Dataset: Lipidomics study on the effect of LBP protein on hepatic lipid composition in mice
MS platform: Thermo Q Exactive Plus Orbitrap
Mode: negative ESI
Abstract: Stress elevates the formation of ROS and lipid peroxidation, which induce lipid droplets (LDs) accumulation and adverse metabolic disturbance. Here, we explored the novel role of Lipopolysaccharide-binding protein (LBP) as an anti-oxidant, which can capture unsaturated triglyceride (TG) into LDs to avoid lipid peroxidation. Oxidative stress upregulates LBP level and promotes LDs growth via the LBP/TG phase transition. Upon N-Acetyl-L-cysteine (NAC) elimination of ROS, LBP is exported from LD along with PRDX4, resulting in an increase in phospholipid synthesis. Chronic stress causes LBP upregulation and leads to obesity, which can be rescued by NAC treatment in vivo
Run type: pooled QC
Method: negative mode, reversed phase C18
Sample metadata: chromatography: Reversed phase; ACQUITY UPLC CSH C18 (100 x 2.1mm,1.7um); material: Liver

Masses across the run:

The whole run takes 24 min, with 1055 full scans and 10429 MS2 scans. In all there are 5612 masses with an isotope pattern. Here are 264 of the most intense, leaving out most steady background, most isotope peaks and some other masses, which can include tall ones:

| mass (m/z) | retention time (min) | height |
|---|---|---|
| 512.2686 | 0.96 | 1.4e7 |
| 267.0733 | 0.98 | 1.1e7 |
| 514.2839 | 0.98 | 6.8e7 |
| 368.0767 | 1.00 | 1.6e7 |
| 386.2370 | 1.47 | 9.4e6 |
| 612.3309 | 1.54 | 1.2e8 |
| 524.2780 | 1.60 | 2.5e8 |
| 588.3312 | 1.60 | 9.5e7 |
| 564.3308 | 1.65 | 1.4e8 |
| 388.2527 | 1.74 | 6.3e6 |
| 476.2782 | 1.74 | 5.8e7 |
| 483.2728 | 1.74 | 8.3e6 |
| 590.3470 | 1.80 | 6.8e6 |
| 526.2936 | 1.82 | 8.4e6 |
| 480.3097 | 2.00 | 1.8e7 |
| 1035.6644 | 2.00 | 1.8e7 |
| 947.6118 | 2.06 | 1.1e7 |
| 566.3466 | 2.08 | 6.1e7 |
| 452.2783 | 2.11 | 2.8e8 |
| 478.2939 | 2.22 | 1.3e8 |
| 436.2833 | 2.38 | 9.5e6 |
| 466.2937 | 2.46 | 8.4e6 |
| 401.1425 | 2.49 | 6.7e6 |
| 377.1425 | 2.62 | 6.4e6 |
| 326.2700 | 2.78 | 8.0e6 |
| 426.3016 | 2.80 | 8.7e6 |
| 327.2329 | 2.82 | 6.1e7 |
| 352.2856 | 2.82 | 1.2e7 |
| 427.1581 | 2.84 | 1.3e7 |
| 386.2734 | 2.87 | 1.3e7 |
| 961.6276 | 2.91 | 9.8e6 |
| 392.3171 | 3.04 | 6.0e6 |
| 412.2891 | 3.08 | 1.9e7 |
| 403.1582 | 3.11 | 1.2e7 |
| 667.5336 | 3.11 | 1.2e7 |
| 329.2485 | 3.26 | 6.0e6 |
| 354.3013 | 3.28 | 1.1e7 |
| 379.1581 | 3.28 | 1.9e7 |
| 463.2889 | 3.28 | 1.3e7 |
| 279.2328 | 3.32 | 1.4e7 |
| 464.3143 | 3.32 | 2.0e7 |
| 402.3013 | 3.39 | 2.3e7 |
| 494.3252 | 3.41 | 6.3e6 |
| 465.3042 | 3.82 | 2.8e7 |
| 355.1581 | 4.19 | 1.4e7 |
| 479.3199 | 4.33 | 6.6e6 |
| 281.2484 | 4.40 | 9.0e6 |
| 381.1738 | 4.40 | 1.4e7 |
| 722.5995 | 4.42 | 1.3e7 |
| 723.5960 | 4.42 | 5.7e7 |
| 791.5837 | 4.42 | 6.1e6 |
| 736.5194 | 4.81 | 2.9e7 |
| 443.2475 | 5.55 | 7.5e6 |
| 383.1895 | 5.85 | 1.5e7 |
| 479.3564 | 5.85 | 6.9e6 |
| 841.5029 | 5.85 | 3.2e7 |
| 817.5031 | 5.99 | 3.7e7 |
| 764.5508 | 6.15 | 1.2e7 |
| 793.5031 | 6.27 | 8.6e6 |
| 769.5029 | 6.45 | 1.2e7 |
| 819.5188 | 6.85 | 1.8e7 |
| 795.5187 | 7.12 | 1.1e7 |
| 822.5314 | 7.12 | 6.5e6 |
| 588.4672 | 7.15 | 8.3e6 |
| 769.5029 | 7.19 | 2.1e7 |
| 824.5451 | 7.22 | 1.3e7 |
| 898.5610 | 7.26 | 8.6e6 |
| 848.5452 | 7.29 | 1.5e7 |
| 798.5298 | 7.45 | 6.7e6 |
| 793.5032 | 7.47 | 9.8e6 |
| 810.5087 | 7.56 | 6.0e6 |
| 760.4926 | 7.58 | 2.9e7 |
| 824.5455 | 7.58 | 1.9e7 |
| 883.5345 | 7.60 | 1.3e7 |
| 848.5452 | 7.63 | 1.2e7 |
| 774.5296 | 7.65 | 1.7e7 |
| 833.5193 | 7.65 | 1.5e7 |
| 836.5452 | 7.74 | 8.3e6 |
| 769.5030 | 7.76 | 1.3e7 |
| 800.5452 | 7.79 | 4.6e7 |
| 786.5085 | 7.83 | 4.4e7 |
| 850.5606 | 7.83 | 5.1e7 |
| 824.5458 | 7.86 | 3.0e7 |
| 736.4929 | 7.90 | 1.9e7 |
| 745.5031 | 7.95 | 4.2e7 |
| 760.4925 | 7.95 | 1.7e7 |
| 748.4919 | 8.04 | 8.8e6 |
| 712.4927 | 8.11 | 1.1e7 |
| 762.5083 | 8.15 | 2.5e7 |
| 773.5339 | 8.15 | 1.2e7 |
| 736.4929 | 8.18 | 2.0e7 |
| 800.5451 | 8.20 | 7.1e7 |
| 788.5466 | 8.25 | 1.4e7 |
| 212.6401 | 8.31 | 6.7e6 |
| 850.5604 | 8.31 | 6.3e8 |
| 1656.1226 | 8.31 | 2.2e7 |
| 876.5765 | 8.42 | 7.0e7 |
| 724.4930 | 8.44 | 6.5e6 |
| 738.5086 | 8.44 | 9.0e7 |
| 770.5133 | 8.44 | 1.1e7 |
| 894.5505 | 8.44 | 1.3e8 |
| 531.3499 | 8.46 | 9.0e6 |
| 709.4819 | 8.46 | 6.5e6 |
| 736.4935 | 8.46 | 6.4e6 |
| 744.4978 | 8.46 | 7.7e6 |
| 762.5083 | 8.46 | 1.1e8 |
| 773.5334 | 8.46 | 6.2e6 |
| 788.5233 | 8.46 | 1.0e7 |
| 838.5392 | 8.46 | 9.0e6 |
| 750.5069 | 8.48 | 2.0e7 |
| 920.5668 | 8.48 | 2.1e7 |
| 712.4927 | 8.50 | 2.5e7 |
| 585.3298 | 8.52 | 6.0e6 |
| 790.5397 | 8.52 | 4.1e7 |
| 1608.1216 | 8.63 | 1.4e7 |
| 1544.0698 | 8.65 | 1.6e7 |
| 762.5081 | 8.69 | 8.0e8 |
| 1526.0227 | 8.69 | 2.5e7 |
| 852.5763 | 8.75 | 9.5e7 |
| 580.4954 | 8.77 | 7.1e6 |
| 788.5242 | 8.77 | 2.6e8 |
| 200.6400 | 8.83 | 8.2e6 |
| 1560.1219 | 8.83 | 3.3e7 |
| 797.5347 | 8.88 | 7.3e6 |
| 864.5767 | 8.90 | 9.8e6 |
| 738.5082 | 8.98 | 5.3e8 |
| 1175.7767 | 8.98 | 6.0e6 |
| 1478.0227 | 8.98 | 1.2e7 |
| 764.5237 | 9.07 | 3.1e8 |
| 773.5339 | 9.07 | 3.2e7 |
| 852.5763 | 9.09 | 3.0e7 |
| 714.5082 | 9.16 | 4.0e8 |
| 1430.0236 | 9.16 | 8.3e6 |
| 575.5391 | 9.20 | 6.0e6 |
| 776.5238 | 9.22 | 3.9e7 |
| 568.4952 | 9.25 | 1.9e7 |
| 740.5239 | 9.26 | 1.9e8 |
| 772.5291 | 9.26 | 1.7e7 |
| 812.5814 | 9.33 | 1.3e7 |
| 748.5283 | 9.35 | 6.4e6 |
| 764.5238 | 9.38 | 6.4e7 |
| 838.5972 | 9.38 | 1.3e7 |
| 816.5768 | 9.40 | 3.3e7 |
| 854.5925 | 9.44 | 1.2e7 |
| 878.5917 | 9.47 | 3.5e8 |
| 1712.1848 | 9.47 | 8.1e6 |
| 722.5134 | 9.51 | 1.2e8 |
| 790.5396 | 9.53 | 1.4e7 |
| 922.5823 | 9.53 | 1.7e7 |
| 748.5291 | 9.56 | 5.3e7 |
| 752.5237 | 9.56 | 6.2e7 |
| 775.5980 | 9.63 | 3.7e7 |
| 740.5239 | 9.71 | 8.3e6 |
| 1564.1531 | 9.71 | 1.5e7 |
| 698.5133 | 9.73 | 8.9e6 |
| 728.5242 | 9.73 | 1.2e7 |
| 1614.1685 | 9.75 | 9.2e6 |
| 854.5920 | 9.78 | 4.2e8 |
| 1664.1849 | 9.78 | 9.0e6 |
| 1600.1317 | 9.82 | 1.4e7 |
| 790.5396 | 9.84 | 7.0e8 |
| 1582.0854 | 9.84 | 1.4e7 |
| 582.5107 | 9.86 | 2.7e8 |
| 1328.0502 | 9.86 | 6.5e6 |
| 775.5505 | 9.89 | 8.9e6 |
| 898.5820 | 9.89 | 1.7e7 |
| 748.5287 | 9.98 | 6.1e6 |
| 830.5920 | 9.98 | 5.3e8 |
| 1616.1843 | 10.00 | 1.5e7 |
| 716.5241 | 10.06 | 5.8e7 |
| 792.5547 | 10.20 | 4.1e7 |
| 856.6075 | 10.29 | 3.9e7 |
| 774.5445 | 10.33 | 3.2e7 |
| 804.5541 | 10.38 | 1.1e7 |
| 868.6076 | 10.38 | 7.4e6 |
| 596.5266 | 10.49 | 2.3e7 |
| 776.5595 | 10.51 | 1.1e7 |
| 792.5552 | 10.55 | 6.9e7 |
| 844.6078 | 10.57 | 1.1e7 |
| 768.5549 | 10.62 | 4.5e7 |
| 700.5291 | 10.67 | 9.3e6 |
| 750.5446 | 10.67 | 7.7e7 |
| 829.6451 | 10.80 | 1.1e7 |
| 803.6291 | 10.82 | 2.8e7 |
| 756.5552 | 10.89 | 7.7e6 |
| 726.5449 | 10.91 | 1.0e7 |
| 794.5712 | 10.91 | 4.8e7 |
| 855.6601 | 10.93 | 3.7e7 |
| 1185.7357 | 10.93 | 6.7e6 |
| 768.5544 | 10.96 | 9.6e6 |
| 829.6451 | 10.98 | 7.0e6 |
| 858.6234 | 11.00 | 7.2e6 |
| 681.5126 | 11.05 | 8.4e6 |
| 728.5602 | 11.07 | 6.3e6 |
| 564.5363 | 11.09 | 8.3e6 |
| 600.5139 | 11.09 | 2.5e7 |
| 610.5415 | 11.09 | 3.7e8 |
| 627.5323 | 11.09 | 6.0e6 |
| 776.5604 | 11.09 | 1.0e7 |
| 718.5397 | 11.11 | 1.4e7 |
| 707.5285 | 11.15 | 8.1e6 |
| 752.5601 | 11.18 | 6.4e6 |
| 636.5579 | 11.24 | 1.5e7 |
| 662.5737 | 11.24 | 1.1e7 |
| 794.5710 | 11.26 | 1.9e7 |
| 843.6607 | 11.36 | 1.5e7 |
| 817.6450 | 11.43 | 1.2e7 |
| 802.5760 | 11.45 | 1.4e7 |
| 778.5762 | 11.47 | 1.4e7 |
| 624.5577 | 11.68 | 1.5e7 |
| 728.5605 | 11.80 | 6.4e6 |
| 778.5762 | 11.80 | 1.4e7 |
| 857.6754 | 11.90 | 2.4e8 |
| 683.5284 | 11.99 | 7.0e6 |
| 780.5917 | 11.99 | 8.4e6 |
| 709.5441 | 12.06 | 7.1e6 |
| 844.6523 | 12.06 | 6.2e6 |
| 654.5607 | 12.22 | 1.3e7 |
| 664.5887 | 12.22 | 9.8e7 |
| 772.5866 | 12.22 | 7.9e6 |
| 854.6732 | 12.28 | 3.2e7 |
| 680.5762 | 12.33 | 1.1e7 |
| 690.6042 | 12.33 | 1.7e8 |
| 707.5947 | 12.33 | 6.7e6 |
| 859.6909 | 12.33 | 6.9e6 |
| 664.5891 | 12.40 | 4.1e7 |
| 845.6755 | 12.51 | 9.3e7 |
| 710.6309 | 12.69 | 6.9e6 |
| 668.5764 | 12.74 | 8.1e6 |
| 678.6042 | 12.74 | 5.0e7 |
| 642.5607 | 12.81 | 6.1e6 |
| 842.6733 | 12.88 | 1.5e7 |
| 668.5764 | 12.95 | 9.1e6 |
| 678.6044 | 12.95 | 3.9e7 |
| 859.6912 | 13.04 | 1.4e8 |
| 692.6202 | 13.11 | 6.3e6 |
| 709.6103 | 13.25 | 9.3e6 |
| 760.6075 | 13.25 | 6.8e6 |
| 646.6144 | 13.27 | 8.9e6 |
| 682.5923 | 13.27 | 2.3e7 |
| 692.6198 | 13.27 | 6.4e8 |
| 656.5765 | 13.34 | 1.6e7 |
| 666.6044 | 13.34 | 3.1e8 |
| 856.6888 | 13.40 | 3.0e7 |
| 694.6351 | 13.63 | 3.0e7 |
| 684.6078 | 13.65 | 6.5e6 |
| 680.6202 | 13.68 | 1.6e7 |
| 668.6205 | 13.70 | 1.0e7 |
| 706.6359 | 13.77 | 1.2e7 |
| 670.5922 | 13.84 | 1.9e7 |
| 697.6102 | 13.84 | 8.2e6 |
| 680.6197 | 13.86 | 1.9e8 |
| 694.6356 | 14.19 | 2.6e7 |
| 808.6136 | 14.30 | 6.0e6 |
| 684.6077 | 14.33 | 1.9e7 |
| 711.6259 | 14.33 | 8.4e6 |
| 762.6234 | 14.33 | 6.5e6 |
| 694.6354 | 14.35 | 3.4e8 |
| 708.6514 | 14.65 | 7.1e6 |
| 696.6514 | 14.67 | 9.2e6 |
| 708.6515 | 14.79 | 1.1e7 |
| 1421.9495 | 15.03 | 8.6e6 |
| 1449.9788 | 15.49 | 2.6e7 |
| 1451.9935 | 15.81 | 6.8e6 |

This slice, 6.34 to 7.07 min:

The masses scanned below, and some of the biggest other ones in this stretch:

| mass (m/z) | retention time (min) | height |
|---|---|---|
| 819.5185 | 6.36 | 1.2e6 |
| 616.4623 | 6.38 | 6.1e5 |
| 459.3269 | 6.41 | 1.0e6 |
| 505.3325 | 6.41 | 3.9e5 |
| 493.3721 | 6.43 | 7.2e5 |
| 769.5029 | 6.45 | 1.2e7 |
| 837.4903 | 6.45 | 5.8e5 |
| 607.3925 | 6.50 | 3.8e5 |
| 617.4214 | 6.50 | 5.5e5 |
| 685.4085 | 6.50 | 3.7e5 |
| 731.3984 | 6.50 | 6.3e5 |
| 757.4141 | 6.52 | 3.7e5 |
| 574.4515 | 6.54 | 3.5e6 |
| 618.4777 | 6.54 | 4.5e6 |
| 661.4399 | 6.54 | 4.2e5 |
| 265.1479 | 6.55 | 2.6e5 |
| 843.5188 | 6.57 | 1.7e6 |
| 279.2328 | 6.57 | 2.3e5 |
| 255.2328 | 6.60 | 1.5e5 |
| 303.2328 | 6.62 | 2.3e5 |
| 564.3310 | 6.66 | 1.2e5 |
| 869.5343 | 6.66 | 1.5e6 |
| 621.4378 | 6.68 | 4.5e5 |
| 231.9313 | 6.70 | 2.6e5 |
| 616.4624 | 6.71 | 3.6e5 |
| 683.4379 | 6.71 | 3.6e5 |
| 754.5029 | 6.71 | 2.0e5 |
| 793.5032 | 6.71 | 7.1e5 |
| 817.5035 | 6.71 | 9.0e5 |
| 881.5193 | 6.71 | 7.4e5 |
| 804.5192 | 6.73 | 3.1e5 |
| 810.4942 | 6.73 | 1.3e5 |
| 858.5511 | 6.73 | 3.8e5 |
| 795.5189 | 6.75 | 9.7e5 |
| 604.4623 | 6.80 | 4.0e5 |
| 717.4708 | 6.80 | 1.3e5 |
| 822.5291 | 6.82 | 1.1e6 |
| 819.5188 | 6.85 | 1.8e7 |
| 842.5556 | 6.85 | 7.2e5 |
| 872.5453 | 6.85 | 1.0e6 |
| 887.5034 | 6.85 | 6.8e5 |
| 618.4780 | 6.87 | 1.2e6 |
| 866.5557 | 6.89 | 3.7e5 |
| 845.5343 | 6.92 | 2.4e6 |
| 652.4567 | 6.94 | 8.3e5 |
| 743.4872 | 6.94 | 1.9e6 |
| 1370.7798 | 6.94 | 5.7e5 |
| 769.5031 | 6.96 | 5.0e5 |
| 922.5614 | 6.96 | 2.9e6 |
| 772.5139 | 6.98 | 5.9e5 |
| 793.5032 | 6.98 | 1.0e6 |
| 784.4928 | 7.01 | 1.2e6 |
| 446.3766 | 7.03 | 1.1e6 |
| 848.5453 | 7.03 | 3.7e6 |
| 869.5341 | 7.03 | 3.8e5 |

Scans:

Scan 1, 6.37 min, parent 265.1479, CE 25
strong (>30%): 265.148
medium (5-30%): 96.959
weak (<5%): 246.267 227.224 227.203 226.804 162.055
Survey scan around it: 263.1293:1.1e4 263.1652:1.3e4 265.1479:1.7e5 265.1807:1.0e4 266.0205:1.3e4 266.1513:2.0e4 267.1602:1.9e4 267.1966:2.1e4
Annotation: Composition C12H25O4S-; not identified further. A better scan would help confirm this.

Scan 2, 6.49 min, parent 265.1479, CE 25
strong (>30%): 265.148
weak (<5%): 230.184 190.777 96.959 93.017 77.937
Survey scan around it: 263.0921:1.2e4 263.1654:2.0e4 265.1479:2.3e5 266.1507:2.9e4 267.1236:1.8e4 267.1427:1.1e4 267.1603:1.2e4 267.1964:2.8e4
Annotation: Ion formula probably C12H25O4S-.

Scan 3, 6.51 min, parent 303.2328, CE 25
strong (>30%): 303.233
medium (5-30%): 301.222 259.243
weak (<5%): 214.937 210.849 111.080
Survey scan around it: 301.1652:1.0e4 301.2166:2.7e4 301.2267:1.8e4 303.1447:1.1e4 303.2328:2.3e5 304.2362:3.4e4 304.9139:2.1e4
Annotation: Composition C20H31O2-; not identified further. May be an in-source fragment.

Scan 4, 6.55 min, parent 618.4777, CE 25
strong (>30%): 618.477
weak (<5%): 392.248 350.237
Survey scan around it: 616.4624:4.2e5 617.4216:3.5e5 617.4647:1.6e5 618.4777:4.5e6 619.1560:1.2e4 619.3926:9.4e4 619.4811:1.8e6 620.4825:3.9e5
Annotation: Likely formula C34H69NO6S ([M-H]-, ion C34H68NO6S-). (p = 0.99). Class: Fatty Acyls.
Chance of each structure for C34H69NO6S [M-H]-:
- Sulfobacin A, CC(C)CCCCCCCCCCCC(O)CC(=O)NC(CS(=O)(=O)O)C(O)CCCCCCCCCCCC(C)C 39%
- other 61%
Assigned peaks:
- 618.477 = C34H68NO6S- (precursor)
- 392.248 = C19H38NO5S-
- 350.237 = C17H36NO4S-

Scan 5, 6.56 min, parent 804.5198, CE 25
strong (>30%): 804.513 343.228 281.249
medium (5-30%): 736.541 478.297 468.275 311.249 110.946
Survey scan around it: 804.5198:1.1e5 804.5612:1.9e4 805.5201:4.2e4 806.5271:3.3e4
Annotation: Probably PE 40:7;O, C45H76NO9P, as [M-H]-. (p = 0.88).
Assigned peaks:
- 804.513 = C45H75NO9P- (precursor)
- 478.297 = C30H40NO4-
- 468.275 = C28H38NO5-
- 343.228 = C22H31O3-
- 281.249 = C18H33O2-

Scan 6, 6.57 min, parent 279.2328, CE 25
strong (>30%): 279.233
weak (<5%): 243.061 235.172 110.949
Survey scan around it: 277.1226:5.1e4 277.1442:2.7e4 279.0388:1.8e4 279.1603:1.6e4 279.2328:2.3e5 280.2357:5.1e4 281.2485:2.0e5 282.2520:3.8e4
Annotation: Ion formula probably C18H31O2-. May be an in-source fragment.

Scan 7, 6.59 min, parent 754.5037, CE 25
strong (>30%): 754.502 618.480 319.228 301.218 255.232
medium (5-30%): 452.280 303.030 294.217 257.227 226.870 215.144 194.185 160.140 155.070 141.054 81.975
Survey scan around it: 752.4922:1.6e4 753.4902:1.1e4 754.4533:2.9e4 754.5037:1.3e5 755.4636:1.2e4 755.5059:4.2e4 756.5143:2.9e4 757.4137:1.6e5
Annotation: Composition C41H73NO9P-; not identified further. (p = 1.00). Class: Glycerophospholipids.
Assigned peaks:
- 754.502 = C41H73NO9P- (precursor)
- 319.228 = C20H31O3-
- 301.218 = C20H29O2-
- 257.227 = C19H29-
- 255.232 = C16H31O2-
- 215.144 = C15H19O-

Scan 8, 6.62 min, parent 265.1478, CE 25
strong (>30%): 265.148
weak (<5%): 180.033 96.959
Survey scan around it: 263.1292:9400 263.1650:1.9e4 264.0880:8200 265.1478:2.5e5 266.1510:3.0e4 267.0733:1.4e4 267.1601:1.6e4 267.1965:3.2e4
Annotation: Composition C12H25O4S-; not identified further. A better scan would help confirm this.

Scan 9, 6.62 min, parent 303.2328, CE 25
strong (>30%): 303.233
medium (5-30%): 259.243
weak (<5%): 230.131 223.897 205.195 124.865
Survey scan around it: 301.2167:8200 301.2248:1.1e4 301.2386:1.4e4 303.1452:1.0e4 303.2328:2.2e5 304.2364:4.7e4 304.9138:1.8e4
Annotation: Composition C20H31O2-; not identified further. May be an in-source fragment.

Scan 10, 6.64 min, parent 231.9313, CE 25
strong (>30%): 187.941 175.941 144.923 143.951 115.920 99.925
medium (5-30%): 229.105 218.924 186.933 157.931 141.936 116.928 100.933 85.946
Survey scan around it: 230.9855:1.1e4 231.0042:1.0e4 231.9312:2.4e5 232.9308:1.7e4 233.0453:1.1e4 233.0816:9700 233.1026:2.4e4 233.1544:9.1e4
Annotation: Likely inorganic or metal-containing ion. (p = 0.80)

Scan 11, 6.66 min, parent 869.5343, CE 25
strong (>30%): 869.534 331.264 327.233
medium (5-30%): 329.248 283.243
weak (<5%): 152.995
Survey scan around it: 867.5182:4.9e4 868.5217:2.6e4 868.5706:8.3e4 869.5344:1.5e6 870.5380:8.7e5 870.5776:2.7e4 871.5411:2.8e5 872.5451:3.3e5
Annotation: PG 44:10, C50H79O10P, [M-H]-; phosphatidylglycerol (or its isomer BMP) by its class-specific fragments. Only the total of carbons and double bonds is known.
Assigned peaks:
- 869.534 = C50H78O10P- (precursor)
- 331.264 = C22H35O2-
- 329.248 = C22H33O2-
- 327.233 = C22H31O2-
- 283.243 = C21H31-
- 152.995 = C3H6O5P-

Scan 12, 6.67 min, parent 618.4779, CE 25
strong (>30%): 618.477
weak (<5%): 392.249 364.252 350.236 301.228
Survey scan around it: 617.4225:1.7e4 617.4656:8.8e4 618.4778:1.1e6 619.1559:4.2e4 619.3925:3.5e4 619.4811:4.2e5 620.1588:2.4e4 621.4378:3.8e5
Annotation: Ion formula probably C34H68NO6S-. (p = 0.87).
Chance of each structure for C34H69NO6S [M-H]-:
- Sulfobacin A, CC(C)CCCCCCCCCCCC(O)CC(=O)NC(CS(=O)(=O)O)C(O)CCCCCCCCCCCC(C)C 42%
- CCCCCCCCCCCCCCCC(O)C(=O)NC(CS(=O)(=O)O)C(O)CCCCCCCCCCCCCC 10%
- CCCCCCCCCCCCCCCC(O)C(CS(=O)(=O)O)NC(=O)C(O)CCCCCCCCCCCCCC 4%
- CCCCCCCCCCCCCCCCCC(O)C(=O)NC(CS(=O)(=O)O)C(O)CCCCCCCCCCCC 3%
- CCCCCCCCCCCCCCCCCC(O)C(CS(=O)(=O)O)NC(=O)C(O)CCCCCCCCCCCC 3%
- other 38%
Assigned peaks:
- 618.477 = C34H68NO6S- (precursor)
- 364.252 = C18H38NO4S-
- 350.236 = C17H36NO4S-

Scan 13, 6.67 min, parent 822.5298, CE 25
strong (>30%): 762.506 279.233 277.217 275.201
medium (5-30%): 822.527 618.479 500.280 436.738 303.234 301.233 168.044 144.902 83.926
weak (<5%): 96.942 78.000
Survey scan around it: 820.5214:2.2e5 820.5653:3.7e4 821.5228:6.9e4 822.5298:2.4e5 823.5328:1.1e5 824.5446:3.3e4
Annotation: Level 3: PC 36:6 | C44H76NO8P | [M+HCOO]-. Sum composition; the individual chains are not resolved.
Assigned peaks:
- 822.527 = C45H77NO10P- (precursor)
- 762.506 = C43H73NO8P- (C2H4O2 lost)
- 618.479 = C38H67O4P-•
- 279.233 = C18H31O2-
- 277.217 = C18H29O2-
- 275.201 = C18H27O2-
- 168.044 = C4H11NO4P-

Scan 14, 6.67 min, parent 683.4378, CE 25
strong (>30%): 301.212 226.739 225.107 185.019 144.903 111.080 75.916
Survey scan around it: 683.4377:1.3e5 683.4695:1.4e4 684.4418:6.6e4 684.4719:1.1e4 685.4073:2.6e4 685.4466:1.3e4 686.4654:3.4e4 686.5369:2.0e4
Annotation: Ion formula probably C37H63O11-. A better scan would help confirm this. Some main peaks are unassigned, so the spectrum may be mixed.

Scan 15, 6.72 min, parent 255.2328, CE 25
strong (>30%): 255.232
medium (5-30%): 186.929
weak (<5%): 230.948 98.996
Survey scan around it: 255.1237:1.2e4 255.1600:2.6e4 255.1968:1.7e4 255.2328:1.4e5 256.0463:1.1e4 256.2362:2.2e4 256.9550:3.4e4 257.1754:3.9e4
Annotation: Ion formula probably C16H31O2-. May be an in-source fragment.

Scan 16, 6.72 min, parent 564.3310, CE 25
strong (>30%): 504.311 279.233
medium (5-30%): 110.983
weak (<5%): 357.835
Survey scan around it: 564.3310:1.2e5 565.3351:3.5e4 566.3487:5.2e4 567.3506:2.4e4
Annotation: Tentatively the lipid LPC 18:2 (C26H50NO7P, [M+HCOO]-). (p = 0.58).
Assigned peaks:
- 279.233 = C18H31O2-

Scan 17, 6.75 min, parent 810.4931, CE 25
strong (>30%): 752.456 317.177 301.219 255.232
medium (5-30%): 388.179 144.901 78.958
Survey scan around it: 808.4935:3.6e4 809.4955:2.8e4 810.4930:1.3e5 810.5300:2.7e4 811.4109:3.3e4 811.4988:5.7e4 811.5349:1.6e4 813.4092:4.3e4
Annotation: Ion formula probably C43H73NO11P-.

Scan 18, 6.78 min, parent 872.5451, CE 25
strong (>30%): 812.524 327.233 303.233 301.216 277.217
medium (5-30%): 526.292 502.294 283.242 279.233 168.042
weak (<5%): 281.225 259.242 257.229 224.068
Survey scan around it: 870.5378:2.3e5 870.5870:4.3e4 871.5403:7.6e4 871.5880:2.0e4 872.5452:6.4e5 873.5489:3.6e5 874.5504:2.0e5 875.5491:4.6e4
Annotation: PC 40:9, C48H78NO8P, [M+HCOO]-; phosphatidylcholine by its class-specific fragments.
Assigned peaks:
- 812.524 = C47H75NO8P- (C2H4O2 lost)
- 502.294 = C25H45NO7P-
- 327.233 = C22H31O2-
- 303.233 = C20H31O2-
- 281.225 = C14H34O3P-
- 279.233 = C18H31O2-
- 277.217 = C18H29O2-
- 259.242 = C19H31-
- 224.068 = C7H15NO5P-
- 168.042 = C4H11NO4P-

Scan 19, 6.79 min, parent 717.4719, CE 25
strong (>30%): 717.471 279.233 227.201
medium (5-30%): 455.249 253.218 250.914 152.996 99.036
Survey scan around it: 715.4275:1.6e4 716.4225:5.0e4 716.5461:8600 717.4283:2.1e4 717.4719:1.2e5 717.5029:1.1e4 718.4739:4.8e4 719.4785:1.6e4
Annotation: Lipid: PG 32:2 (C38H71O10P, [M-H]-). Only the total of carbons and double bonds is known.
Assigned peaks:
- 717.471 = C38H70O10P- (precursor)
- 279.233 = C18H31O2-
- 253.218 = C16H29O2-
- 227.201 = C14H27O2-
- 152.996 = C3H6O5P-

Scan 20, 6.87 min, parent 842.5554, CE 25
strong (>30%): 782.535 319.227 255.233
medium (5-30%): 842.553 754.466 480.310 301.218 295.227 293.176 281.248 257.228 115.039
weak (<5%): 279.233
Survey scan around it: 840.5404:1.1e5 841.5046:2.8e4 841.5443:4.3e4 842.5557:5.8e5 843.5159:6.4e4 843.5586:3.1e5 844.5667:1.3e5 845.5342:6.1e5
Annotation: Likely formula C44H80NO9P ([M+HCOO]-, ion C45H81NO11P-). (p = 0.97). Class: Glycerophospholipids.
Assigned peaks:
- 842.553 = C45H81NO11P- (precursor)
- 782.535 = C43H77NO9P- (C2H4O2 lost)
- 754.466 = C40H69NO10P- (C5H12O lost)
- 480.310 = C23H47NO7P-
- 319.227 = C20H31O3-
- 301.218 = C20H29O2-
- 295.227 = C18H31O3-
- 293.176 = C17H25O4-
- 281.248 = C18H33O2-
- 279.233 = C18H31O2-
- 257.228 = C19H29-
- 255.233 = C16H31O2-
- 115.039 = C5H7O3-

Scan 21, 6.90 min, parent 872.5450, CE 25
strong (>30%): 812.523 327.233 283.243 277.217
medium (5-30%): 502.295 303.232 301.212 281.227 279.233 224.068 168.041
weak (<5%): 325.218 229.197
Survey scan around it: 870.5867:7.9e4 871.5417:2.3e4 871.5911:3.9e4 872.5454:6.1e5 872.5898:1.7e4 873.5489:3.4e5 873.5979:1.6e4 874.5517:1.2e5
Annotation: Lipid: PC 18:3_22:6 (C48H78NO8P, [M+HCOO]-). Chain lengths come from the fragments; sn-positions and double-bond positions are open.
Assigned peaks:
- 812.523 = C47H75NO8P- (C2H4O2 lost)
- 327.233 = C22H31O2-
- 325.218 = C22H29O2-
- 303.232 = C20H31O2-
- 283.243 = C21H31-
- 281.227 = C21H29-
- 279.233 = C18H31O2-
- 277.217 = C18H29O2-
- 229.197 = C17H25-
- 224.068 = C7H15NO5P-

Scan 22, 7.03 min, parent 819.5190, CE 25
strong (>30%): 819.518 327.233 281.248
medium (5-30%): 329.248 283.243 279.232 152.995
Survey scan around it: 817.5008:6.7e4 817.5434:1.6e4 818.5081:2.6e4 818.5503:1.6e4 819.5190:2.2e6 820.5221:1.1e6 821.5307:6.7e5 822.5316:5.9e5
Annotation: [M-H]- of PG 18:1_22:6, C46H77O10P (rule-based lipid annotation).
Assigned peaks:
- 819.518 = C46H76O10P- (precursor)
- 329.248 = C22H33O2-
- 327.233 = C22H31O2-
- 283.243 = C21H31-
- 281.248 = C18H33O2-
- 279.232 = C18H31O2-
- 152.995 = C3H6O5P-

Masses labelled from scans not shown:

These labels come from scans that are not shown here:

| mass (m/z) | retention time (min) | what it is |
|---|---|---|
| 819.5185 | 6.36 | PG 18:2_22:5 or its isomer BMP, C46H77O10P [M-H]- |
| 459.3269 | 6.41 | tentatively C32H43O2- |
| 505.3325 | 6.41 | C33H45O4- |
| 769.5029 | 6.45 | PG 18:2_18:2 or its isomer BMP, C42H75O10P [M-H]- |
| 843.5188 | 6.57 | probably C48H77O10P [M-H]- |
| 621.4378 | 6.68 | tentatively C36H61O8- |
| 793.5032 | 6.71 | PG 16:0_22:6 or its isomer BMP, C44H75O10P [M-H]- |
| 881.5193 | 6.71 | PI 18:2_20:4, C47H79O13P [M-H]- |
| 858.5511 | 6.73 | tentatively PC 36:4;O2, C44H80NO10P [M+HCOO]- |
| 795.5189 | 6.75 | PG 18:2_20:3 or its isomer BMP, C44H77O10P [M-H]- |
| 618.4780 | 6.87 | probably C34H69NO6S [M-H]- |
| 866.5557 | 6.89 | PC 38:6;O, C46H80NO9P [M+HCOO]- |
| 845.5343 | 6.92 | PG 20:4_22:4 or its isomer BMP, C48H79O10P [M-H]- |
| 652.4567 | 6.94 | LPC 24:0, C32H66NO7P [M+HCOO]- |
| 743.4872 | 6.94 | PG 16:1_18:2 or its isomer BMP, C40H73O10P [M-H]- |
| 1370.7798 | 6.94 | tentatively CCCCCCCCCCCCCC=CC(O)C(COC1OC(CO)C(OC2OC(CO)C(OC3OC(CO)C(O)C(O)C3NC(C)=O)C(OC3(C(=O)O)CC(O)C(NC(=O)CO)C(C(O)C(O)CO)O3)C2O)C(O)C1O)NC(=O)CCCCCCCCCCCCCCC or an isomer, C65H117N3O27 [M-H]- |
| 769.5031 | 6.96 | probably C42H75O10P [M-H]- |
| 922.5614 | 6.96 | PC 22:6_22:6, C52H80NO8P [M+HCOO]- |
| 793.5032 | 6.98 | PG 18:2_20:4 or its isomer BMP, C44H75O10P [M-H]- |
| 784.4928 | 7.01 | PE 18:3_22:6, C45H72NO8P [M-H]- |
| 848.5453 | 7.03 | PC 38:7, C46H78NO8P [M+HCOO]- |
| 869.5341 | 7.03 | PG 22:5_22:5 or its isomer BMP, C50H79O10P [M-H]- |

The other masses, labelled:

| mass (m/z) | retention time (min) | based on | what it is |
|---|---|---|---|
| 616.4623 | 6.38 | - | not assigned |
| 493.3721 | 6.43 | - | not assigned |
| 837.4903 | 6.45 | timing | probably [M-H+HCOONa]- of the molecule that gives 769.5029 (PG 18:2_18:2 or its isomer BMP) |
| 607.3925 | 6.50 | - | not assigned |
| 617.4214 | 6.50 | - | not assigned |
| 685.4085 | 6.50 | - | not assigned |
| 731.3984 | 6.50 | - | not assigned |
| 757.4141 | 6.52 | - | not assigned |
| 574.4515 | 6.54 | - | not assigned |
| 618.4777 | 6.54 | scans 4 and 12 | probably C34H69NO6S [M-H]- |
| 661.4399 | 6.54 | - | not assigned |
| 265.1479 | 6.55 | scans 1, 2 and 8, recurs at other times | probably C12H25O4S- (perhaps background, or a peak's tail) |
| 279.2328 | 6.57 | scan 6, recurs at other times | tentatively C18H31O2- (perhaps background, or a peak's tail) |
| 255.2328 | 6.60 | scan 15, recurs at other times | tentatively C16H31O2- (perhaps background, or a peak's tail) |
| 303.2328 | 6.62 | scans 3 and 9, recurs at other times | probably C20H31O2- (perhaps background, or a peak's tail) |
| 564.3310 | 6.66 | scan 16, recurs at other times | tentatively LPC 18:2, C26H50NO7P [M+HCOO]- (perhaps background, or a peak's tail) |
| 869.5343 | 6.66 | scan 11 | PG 44:10 or its isomer BMP, C50H79O10P [M-H]- |
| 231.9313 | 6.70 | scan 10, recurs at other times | probably an inorganic or metal-containing ion (perhaps background, or a peak's tail) |
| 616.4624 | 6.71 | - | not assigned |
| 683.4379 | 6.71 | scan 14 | tentatively C37H63O11- (the spectrum may be mixed) |
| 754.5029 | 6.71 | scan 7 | C41H73NO9P- |
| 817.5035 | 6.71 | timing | probably [M+Na-2H]- of the molecule that gives 795.5189 (PG 18:2_20:3 or its isomer BMP) |
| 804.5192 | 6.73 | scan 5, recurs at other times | likely PE 40:7;O, C45H76NO9P [M-H]- (perhaps background, or a peak's tail) |
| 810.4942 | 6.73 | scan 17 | tentatively C43H73NO11P- |
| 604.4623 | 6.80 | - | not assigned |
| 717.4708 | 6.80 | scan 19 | PG 32:2 or its isomer BMP, C38H71O10P [M-H]- |
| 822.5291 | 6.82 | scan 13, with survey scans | probably an isotope peak of 819.5188, and not the ion that its scan alone suggests |
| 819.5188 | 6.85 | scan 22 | PG 18:1_22:6 or its isomer BMP, C46H77O10P [M-H]- |
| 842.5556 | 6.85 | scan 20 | probably C44H80NO9P [M+HCOO]- |
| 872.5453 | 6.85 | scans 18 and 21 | PC 40:9, C48H78NO8P [M+HCOO]- |
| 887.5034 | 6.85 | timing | probably [M-H+HCOONa]- of the molecule that gives 819.5188 (PG 18:1_22:6 or its isomer BMP) |
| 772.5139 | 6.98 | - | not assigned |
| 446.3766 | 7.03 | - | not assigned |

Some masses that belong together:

- At 6.45 min, 2 masses probably come from one molecule, PG 18:2_18:2 or its isomer BMP (C42H75O10P): 769.5029 [M-H]- and 837.4903 [M-H+HCOONa]-.
- At 6.75 min, 2 masses probably come from one molecule, PG 18:2_20:3 or its isomer BMP (C44H77O10P): 795.5189 [M-H]- and 817.5035 [M+Na-2H]-.
- At 6.85 min, 2 masses probably come from one molecule, PG 18:1_22:6 or its isomer BMP (C46H77O10P): 819.5188 [M-H]- and 887.5034 [M-H+HCOONa]-.